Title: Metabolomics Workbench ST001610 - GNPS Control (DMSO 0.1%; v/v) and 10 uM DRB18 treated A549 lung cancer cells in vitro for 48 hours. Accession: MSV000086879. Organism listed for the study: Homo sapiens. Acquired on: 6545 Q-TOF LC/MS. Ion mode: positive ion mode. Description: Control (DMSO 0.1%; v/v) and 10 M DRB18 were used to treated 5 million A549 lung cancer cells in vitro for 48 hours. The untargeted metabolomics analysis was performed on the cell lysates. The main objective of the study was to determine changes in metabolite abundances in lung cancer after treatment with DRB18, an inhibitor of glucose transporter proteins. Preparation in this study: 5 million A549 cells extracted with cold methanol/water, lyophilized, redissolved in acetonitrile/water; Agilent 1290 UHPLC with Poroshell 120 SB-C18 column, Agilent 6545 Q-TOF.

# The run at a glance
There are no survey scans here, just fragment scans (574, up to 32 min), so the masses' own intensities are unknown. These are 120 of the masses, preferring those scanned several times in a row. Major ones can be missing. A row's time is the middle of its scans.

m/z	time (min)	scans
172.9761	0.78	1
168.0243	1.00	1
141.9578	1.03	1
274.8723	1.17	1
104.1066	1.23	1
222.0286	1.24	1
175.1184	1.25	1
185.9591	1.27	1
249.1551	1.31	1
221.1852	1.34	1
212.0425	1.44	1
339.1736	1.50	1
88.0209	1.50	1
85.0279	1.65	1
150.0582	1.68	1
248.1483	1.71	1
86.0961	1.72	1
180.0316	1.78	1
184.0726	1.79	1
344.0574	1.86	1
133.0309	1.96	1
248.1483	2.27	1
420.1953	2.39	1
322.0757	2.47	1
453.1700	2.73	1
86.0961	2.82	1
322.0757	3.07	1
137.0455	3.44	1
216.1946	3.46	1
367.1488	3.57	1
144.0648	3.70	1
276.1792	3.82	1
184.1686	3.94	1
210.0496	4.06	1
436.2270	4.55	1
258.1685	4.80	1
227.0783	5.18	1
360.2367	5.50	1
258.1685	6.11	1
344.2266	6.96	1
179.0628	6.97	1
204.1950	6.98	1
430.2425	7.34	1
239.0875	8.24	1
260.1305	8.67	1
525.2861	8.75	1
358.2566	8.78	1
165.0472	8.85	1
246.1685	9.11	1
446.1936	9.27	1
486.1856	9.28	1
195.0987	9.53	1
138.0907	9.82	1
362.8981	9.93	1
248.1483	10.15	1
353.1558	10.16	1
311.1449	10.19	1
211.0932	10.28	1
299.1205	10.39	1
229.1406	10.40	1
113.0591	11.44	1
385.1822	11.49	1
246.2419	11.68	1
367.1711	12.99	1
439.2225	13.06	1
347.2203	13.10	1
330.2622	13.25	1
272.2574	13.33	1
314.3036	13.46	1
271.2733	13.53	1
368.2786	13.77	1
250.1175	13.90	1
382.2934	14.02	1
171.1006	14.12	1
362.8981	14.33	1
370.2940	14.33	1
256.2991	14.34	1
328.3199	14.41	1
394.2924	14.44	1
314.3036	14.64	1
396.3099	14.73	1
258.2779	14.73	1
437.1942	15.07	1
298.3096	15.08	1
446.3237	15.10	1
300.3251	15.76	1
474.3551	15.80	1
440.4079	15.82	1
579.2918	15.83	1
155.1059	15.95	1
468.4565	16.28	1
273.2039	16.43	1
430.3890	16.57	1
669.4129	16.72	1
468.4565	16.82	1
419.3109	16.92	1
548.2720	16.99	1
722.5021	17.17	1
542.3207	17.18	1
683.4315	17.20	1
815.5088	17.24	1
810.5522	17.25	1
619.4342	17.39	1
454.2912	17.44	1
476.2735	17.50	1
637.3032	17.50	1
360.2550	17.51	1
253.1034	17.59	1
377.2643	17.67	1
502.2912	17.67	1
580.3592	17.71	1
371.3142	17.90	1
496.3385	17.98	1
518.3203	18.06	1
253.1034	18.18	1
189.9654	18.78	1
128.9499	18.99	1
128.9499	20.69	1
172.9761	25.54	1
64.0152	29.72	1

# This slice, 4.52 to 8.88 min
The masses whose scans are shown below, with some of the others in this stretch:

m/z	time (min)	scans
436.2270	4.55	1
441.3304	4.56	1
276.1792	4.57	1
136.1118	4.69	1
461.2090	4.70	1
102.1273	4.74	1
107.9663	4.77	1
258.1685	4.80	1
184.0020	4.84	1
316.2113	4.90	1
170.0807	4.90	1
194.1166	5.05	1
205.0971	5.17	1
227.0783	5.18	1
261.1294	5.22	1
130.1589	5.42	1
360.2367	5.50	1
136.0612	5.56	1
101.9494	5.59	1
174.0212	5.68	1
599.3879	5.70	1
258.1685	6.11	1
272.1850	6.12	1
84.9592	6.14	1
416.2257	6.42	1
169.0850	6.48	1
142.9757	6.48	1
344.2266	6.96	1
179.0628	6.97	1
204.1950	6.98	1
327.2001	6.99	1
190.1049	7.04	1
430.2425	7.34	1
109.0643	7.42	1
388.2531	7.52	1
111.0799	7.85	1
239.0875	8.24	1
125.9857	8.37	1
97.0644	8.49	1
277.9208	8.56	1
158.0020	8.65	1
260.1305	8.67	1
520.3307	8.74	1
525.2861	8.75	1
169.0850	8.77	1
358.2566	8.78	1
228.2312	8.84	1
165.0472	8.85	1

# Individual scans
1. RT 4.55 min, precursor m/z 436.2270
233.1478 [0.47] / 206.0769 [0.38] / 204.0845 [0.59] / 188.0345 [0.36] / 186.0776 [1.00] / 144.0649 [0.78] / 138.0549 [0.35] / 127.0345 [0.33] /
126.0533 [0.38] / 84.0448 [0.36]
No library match. No formula scored well. Neutral losses: C8H13NO5 to 233.1478. Small ions: 144.0649 C6H10NO3+, 84.0448 C4H6NO+.

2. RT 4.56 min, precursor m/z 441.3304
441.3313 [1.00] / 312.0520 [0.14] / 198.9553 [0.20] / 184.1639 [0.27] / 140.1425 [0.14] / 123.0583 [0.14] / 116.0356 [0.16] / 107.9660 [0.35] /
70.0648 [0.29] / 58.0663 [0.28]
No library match. No formula scored well. Small ions: 140.1425 C9H18N+, 70.0648 C4H8N+.

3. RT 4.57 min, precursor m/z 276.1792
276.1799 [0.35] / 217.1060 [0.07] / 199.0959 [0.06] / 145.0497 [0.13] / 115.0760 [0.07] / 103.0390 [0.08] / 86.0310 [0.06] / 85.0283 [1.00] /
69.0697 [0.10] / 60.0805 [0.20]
Lipid: CAR 6:0;O (C13H25NO5, [M+H]+). Only the carbons, unsaturation and extra oxygens of the chain are known.
Fragment ions:
  276.1799 = C13H26NO5+ precursor
  217.1060 = C10H17O5+ loss of C3H9N
  199.0959 = C10H15O4+
  145.0497 = C6H9O4+ loss of C7H17NO
  115.0760 = C6H11O2+ loss of C7H15NO3
  103.0390 = C4H7O3+ loss of C9H19NO2
  85.0283 = C4H5O2+ loss of C9H21NO3
  69.0697 = C5H9+
  60.0805 = C3H10N+

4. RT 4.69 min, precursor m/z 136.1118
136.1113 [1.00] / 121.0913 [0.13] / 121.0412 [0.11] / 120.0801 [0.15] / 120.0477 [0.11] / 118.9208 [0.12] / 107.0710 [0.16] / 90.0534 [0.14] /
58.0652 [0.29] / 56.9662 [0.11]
The ion is C9H14N+.

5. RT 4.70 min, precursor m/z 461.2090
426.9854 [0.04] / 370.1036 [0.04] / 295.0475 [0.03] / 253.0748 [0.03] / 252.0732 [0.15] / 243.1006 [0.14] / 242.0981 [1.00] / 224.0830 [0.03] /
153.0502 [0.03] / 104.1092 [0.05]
The ion is C18H34N2NaO10+.
Fragment ions:
  242.0981 = C9H17NNaO5+

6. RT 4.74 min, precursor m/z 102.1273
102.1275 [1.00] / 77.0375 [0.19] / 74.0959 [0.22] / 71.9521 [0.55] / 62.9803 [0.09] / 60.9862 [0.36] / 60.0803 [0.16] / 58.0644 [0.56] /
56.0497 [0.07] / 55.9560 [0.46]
Likely formula C6H15N ([M+H]+, ion C6H16N+).

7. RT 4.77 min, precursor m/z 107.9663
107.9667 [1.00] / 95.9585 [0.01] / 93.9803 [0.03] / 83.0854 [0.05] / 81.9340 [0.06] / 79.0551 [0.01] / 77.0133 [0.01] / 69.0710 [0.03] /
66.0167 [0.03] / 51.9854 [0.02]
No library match. No formula scored well.

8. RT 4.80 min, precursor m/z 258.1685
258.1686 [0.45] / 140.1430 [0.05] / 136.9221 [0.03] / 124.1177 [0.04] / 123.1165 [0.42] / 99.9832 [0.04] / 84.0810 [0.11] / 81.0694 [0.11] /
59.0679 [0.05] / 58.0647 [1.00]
Likely formula C13H23NO4 ([M+H]+, ion C13H24NO4+).
Ranked candidates for C13H23NO4 [M+H]+:
  4-oxo-4-(2,2,6,6-tetramethylpiperidin-4-yl)oxybutanoic acid, CC1(C)CC(OC(=O)CCC(=O)O)CC(C)(C)N1 (0.39)
  COC(=O)CC(=O)OC1CC(C)(C)NC(C)(C)C1 (0.07)
  not listed (0.54)
Fragment ions:
  258.1686 = C13H24NO4+ precursor
  140.1430 = C9H18N+ loss of C4H6O4
  123.1165 = C9H15+ loss of C4H9NO4
  84.0810 = C5H10N+ loss of C8H14O4
  81.0694 = C6H9+ loss of C7H15NO4
  58.0647 = C3H8N+

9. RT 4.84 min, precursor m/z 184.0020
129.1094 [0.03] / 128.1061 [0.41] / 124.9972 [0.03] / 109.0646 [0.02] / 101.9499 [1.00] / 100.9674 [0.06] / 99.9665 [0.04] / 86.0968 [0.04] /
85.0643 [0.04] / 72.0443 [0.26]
Reads as inorganic or metal-containing ion.

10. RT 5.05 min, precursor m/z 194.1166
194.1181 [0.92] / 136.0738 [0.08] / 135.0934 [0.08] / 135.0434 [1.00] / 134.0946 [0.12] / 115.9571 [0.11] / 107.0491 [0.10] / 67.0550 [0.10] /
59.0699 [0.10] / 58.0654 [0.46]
Likely formula C11H15NO2 ([M+H]+, ion C11H16NO2+).
Fragment ions:
  194.1181 = C11H16NO2+ precursor
  135.0434 = C8H7O2+ loss of C3H9N
  107.0491 = C7H7O+ loss of C4H9NO
  67.0550 = C5H7+ loss of C6H9NO2
  58.0654 = C3H8N+ loss of C8H8O2

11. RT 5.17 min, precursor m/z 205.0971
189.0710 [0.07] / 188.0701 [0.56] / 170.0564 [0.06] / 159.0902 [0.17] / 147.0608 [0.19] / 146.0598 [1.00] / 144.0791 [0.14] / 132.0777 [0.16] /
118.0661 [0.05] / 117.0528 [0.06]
[M+H]+, C11H12N2O2, NC(Cc1c[nH]c2ccccc12)C(=O)O, Tryptophan [level 2] Could also be O=C(O)CNCc1c[nH]c2ccccc12. Compound class: Organoheterocyclic compounds / Indoles and derivatives.
Fragment ions:
  188.0701 = C11H10NO2+ loss of NH3
  146.0598 = C9H8NO+ loss of C2H5NO
  118.0661 = C8H8N+ loss of C3H5NO2

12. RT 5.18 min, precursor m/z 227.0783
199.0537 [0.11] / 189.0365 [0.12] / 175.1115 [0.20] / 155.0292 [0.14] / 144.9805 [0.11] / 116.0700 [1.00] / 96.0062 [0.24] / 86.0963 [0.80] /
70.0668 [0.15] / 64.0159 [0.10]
Appears at about the same time as scan 11, and the two masses fit one molecule, C11H12N2O2, as [M+H]+ there and [M+Na]+ here. The ion is then C11H12N2NaO2+.

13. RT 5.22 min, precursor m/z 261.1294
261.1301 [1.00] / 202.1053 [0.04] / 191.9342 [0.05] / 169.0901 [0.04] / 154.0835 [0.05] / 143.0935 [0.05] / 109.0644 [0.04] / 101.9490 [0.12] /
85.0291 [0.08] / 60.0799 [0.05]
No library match. No formula scored well. Small ions: 85.0291 C4H5O2+, 60.0799 C3H10N+.

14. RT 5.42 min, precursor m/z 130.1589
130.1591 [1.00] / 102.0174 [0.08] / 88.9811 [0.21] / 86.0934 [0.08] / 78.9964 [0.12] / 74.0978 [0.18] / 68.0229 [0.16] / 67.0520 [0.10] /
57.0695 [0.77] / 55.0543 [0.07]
The ion is C8H20N+.

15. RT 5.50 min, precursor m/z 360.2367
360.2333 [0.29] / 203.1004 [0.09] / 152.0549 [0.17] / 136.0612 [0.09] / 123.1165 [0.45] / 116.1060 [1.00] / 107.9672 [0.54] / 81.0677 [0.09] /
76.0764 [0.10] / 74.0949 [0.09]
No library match. No formula scored well. Small ions: 123.1165 C9H15+, 76.0764 C3H10NO+.

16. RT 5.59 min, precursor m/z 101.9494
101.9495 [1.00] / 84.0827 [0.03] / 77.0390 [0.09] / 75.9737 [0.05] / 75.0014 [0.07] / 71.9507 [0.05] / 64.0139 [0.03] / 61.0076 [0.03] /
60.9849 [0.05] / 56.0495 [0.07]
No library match. No formula scored well.

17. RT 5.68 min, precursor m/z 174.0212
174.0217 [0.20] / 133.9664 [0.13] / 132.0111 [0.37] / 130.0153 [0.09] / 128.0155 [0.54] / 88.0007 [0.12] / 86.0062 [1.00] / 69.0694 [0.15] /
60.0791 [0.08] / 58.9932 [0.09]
Likely formula C6H7NO3S ([M+H]+, ion C6H8NO3S+).
Fragment ions:
  174.0217 = C6H8NO3S+ precursor
  132.0111 = C4H6NO2S+ loss of C2H2O
  128.0155 = C5H6NOS+ loss of CH2O2
  86.0062 = C3H4NS+ loss of C3H4O3

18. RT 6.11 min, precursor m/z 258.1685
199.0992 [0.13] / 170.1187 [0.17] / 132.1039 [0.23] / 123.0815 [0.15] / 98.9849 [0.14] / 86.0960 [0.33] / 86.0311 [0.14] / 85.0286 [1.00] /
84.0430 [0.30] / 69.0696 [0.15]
The ion is C13H24NO4+.
Fragment ions:
  170.1187 = C9H16NO2+ loss of C4H8O2
  123.0815 = C8H11O+ loss of C5H13NO3
  86.0960 = C5H12N+ loss of C8H12O4
  85.0286 = C4H5O2+ loss of C9H19NO2
  69.0696 = C5H9+ loss of C8H15NO4

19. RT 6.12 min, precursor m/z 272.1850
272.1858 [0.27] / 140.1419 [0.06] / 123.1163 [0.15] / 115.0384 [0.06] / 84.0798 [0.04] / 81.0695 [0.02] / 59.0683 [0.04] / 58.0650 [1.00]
Likely formula C14H25NO4 ([M+H]+, ion C14H26NO4+). Likely class: Fatty Acyls.
Ranked candidates for C14H25NO4 [M+H]+:
  COC(=O)CCC(=O)OC1CC(C)(C)NC(C)(C)C1 (0.25)
  CC1(C)CC(OC(=O)CCCC(=O)O)CC(C)(C)N1 (0.23)
  CC(CC(=O)OC1CC(C)(C)NC(C)(C)C1)C(=O)O (0.04)
  not listed (0.48)
Fragment ions:
  272.1858 = C14H26NO4+ precursor
  123.1163 = C9H15+ loss of C5H11NO4
  115.0384 = C5H7O3+ loss of C9H19NO
  84.0798 = C5H10N+ loss of C9H16O4
  58.0650 = C3H8N+

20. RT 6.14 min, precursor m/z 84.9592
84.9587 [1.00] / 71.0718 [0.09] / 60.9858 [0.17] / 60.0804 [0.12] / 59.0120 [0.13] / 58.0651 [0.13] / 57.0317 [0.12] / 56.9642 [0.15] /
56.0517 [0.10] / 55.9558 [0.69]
Reads as inorganic or metal-containing ion.

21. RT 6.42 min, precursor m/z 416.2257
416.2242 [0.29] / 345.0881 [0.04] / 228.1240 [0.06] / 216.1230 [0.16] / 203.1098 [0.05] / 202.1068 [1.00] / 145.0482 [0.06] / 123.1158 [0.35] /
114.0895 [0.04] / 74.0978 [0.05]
Likely formula C20H33NO8 ([M+H]+, ion C20H34NO8+).
Ranked candidates for C20H33NO8 [M+H]+:
  COC(=O)CCC(=O)OC1CC(C)(C)N(CCOC(=O)CCC(=O)O)C(C)(C)C1 (in silico) (0.21)
  not listed (0.79)
Fragment ions:
  416.2242 = C20H34NO8+ precursor
  228.1240 = C11H18NO4+ loss of C9H16O4
  216.1230 = C10H18NO4+
  202.1068 = C9H16NO4+
  145.0482 = C6H9O4+
  123.1158 = C9H15+

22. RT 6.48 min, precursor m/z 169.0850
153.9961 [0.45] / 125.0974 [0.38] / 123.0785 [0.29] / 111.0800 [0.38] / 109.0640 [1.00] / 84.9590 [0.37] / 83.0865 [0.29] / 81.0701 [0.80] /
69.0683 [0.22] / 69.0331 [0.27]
The ion is C9H13O3+.
Fragment ions:
  111.0800 = C7H11O+ loss of C2H2O2
  109.0640 = C7H9O+ loss of C2H4O2
  83.0865 = C6H11+ loss of C3H2O3
  81.0701 = C6H9+ loss of C3H4O3
  69.0331 = C4H5O+ loss of C5H8O2

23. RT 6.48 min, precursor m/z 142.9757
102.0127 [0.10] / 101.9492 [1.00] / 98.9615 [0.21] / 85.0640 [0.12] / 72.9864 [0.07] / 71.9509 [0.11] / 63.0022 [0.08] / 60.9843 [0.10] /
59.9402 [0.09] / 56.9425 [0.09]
Reads as inorganic or metal-containing ion.

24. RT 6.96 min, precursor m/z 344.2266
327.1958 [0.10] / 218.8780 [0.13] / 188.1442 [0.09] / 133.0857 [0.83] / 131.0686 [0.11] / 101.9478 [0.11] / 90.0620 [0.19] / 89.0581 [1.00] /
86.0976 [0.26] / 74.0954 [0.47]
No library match. No formula scored well. Small ions: 74.0954 C4H12N+.

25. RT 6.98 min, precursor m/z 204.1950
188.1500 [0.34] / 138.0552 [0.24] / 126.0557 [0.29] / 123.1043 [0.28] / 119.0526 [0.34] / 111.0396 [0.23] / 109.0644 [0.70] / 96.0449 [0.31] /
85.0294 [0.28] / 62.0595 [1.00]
Likely formula C11H25NO2 ([M+H]+, ion C11H26NO2+). Much of the strong signal is not assigned to this ion.

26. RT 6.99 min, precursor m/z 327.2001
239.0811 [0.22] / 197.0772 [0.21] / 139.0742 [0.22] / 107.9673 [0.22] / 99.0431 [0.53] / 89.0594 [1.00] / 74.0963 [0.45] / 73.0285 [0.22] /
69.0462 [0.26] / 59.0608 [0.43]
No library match. No formula scored well. Small ions: 89.0594 C4H9O2+, 74.0963 C4H12N+, 73.0285 C3H5O2+, 59.0608 C2H7N2+.

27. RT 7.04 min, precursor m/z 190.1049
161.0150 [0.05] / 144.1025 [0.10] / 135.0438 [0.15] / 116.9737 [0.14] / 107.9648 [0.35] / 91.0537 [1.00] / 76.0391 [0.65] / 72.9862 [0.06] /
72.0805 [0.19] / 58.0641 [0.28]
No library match. No formula scored well. Neutral losses: C5H8O4 to 58.0641. Small ions: 58.0641 C3H8N+.

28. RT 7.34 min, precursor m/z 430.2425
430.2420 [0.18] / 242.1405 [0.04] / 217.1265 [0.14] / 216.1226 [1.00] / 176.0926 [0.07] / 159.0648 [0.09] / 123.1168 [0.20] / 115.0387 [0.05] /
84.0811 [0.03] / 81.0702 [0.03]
[M+H]+ of C21H35NO8, probably COC(=O)CCC(=O)OCCN1C(C)(C)CC(OC(=O)CCC(=O)OC)CC1(C)C. Likely class: Carboxylic acids and derivatives.
Ranked candidates for C21H35NO8 [M+H]+:
  COC(=O)CCC(=O)OCCN1C(C)(C)CC(OC(=O)CCC(=O)OC)CC1(C)C (0.78)
  not listed (0.22)
Fragment ions:
  430.2420 = C21H36NO8+ precursor
  216.1226 = C10H18NO4+
  176.0926 = C7H14NO4+
  159.0648 = C7H11O4+ (piece *CCOC(=O)CCC(=O)OC)
  123.1168 = C9H15+
  115.0387 = C5H7O3+ (piece *C(=O)CCC(=O)OC)

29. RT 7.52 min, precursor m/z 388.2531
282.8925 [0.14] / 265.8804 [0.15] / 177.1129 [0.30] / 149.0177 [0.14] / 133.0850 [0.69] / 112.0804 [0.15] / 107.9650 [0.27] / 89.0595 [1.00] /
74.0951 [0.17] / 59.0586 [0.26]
[M+NH4]+ of C16H34O9, probably Octaethylene glycol, OCCOCCOCCOCCOCCOCCOCCOCCO.
Ranked candidates for C16H34O9 [M+NH4]+:
  Octaethylene glycol, OCCOCCOCCOCCOCCOCCOCCOCCO (0.83)
  not listed (0.17)
Fragment ions:
  177.1129 = C8H17O4+ (piece *CCOCCOCCOCCO)
  133.0850 = C6H13O3+ (piece *CCOCCOCCO)
  89.0595 = C4H9O2+ (piece *CCOCCO)

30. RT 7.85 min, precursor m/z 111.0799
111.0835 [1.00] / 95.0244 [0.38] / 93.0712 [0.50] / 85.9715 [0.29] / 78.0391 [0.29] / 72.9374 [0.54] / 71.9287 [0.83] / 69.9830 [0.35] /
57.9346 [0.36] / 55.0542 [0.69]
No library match. No formula scored well. Small ions: 55.0542 C4H7+.

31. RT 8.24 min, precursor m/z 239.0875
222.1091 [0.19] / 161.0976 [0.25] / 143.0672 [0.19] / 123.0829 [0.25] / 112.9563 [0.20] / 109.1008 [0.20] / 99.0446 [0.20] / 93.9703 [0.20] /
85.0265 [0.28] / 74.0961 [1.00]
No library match. No formula scored well. Small ions: 109.1008 C8H13+.

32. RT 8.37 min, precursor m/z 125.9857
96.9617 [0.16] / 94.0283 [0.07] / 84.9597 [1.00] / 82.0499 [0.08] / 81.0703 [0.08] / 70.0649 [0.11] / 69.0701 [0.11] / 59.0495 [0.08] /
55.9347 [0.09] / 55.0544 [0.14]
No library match. No formula scored well.

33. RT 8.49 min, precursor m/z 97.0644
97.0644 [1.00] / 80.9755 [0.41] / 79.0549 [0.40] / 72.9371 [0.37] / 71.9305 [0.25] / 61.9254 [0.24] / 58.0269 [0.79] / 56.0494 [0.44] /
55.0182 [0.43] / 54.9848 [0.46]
Best ion formula, uncertain: C6H9O+. Much of the strong signal is not assigned to this ion.

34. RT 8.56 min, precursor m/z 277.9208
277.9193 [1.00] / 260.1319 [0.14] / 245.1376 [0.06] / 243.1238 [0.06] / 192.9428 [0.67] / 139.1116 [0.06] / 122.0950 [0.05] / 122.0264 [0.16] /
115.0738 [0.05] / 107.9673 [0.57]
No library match. No formula scored well.

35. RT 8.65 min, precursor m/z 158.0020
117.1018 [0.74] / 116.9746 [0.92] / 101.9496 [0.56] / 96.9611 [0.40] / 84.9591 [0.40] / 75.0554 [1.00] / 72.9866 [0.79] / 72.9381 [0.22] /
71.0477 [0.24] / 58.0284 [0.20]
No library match. No formula scored well. Small ions: 58.0284 C2H4NO+.

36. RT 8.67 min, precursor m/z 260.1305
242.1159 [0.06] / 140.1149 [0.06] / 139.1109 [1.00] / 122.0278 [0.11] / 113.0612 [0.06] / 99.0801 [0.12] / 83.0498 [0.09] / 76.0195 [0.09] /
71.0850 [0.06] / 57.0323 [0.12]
Likely formula C12H21NO3S ([M+H]+, ion C12H22NO3S+). Likely class: Carboxylic acids and derivatives.
Fragment ions:
  139.1109 = C9H15O+ loss of C3H7NO2S
  122.0278 = C3H8NO2S+ loss of C9H14O
  99.0801 = C6H11O+ loss of C6H11NO2S
  83.0498 = C5H7O+ loss of C7H15NO2S
  71.0850 = C5H11+ loss of C7H11NO3S
  57.0323 = C3H5O+

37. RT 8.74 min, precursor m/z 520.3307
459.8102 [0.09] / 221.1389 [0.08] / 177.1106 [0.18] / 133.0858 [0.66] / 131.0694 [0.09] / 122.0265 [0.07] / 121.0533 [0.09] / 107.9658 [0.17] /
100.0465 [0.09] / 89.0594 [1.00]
[M+NH4]+ of C22H46O12, probably undecaethylene glycol, OCCOCCOCCOCCOCCOCCOCCOCCOCCOCCOCCO. Likely class: Organooxygen compounds.
Ranked candidates for C22H46O12 [M+NH4]+:
  undecaethylene glycol, OCCOCCOCCOCCOCCOCCOCCOCCOCCOCCOCCO (0.88)
  not listed (0.12)
Fragment ions:
  221.1389 = C10H21O5+ (piece *CCOCCOCCOCCOCCO)
  133.0858 = C6H13O3+ (piece *CCOCCOCCO)
  131.0694 = C6H11O3+
  89.0594 = C4H9O2+ (piece *CCOCCO)

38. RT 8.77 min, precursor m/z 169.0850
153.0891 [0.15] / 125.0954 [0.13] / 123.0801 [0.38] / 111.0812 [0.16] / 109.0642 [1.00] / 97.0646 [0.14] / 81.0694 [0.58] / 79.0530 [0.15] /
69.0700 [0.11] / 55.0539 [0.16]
Likely formula C9H12O3 ([M+H]+, ion C9H13O3+).
Fragment ions:
  125.0954 = C8H13O+ loss of CO2
  123.0801 = C8H11O+ loss of CH2O2
  111.0812 = C7H11O+ loss of C2H2O2
  109.0642 = C7H9O+ loss of C2H4O2
  97.0646 = C6H9O+ loss of C3H4O2
  81.0694 = C6H9+ loss of C3H4O3
  79.0530 = C6H7+ loss of C3H6O3
  69.0700 = C5H9+ loss of C4H4O3
  55.0539 = C4H7+ loss of C5H6O3

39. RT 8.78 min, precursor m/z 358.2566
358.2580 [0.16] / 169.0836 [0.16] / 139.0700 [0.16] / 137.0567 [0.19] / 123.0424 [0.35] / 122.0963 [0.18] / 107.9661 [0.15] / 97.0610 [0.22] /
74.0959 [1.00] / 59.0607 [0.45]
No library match. No formula scored well. Small ions: 122.0963 C8H12N+, 74.0959 C4H12N+, 59.0607 C2H7N2+.

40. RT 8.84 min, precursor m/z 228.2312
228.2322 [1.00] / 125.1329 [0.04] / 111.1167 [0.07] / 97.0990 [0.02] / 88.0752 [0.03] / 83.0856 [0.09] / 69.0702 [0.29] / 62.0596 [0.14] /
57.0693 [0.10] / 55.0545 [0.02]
Likely formula C14H29NO ([M+H]+, ion C14H30NO+).
Fragment ions:
  228.2322 = C14H30NO+ precursor
  125.1329 = C9H17+ loss of C5H13NO
  111.1167 = C8H15+ loss of C6H15NO
  88.0752 = C4H10NO+ loss of C10H20
  83.0856 = C6H11+ loss of C8H19NO
  69.0702 = C5H9+ loss of C9H21NO
  62.0596 = C2H8NO+ loss of C12H22
  57.0693 = C4H9+ loss of C10H21NO
  55.0545 = C4H7+ loss of C10H23NO

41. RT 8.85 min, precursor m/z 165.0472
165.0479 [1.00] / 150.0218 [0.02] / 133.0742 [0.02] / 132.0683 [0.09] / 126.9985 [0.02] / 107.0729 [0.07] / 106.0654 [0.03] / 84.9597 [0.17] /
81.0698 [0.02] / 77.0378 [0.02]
Likely formula C8H8N2S ([M+H]+, ion C8H9N2S+).

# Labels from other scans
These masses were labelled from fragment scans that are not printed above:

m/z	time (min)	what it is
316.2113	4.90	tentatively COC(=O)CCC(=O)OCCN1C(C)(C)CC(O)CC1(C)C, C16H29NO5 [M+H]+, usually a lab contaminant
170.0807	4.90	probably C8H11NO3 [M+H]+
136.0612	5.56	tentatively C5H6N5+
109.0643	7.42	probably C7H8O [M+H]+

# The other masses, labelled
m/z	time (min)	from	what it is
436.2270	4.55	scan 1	unlabelled
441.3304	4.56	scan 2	unlabelled
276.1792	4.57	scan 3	CAR 6:0;O, C13H25NO5 [M+H]+
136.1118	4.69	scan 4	probably C9H14N+
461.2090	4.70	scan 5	C18H34N2NaO10+
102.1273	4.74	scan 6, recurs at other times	probably C6H15N [M+H]+ (perhaps background, or a peak's tail)
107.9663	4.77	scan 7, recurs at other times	unlabelled (perhaps background, or a peak's tail)
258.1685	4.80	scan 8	probably C13H23NO4 [M+H]+
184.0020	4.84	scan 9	probably an inorganic or metal-containing ion
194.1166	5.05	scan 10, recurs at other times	probably C11H15NO2 [M+H]+ (perhaps background, or a peak's tail)
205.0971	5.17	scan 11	putatively Tryptophan or an isomer, C11H12N2O2 [M+H]+
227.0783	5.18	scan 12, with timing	probably [M+Na]+ of the molecule that gives 205.0971 (putatively Tryptophan or an isomer)
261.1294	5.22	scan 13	unlabelled
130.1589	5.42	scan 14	probably C8H20N+
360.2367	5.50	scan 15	unlabelled
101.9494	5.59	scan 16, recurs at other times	unlabelled (perhaps background, or a peak's tail)
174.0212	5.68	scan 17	probably C6H7NO3S [M+H]+
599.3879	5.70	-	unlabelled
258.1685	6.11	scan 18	C13H24NO4+
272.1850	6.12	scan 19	probably C14H25NO4 [M+H]+
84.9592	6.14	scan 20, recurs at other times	probably an inorganic or metal-containing ion (perhaps background, or a peak's tail)
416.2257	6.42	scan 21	probably C20H33NO8 [M+H]+
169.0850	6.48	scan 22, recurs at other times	C9H13O3+ (perhaps background, or a peak's tail)
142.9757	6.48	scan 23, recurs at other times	probably an inorganic or metal-containing ion (perhaps background, or a peak's tail)
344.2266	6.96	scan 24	unlabelled
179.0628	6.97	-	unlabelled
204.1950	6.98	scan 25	probably C11H25NO2 [M+H]+ (the spectrum may be mixed)
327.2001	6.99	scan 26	unlabelled
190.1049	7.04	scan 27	unlabelled
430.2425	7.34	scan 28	likely COC(=O)CCC(=O)OCCN1C(C)(C)CC(OC(=O)CCC(=O)OC)CC1(C)C, C21H35NO8 [M+H]+, usually a lab contaminant
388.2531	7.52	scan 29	likely Octaethylene glycol, C16H34O9 [M+NH4]+, usually a lab contaminant
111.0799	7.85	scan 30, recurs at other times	unlabelled (perhaps background, or a peak's tail)
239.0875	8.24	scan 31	unlabelled
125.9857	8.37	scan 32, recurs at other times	unlabelled (perhaps background, or a peak's tail)
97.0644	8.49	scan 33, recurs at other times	tentatively C6H9O+ (the spectrum may be mixed) (perhaps background, or a peak's tail)
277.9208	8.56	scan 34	unlabelled
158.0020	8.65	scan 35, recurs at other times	unlabelled (perhaps background, or a peak's tail)
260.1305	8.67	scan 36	probably C12H21NO3S [M+H]+
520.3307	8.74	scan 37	likely undecaethylene glycol, C22H46O12 [M+NH4]+, usually a lab contaminant
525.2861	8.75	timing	probably [M+Na]+ of the molecule that gives 520.3307 (likely undecaethylene glycol), usually a lab contaminant
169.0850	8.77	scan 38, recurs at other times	probably C9H12O3 [M+H]+ (perhaps background, or a peak's tail)
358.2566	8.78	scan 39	unlabelled
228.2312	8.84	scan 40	probably C14H29NO [M+H]+
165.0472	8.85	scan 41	probably C8H8N2S [M+H]+

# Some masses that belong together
- At 5.17 min, 2 masses probably come from one molecule, putatively Tryptophan or an isomer (C11H12N2O2): 205.0971 [M+H]+ and 227.0783 [M+Na]+.
- At 8.74 min, 2 masses probably come from one molecule, likely undecaethylene glycol (C22H46O12), usually a lab contaminant: 520.3307 [M+NH4]+ and 525.2861 [M+Na]+.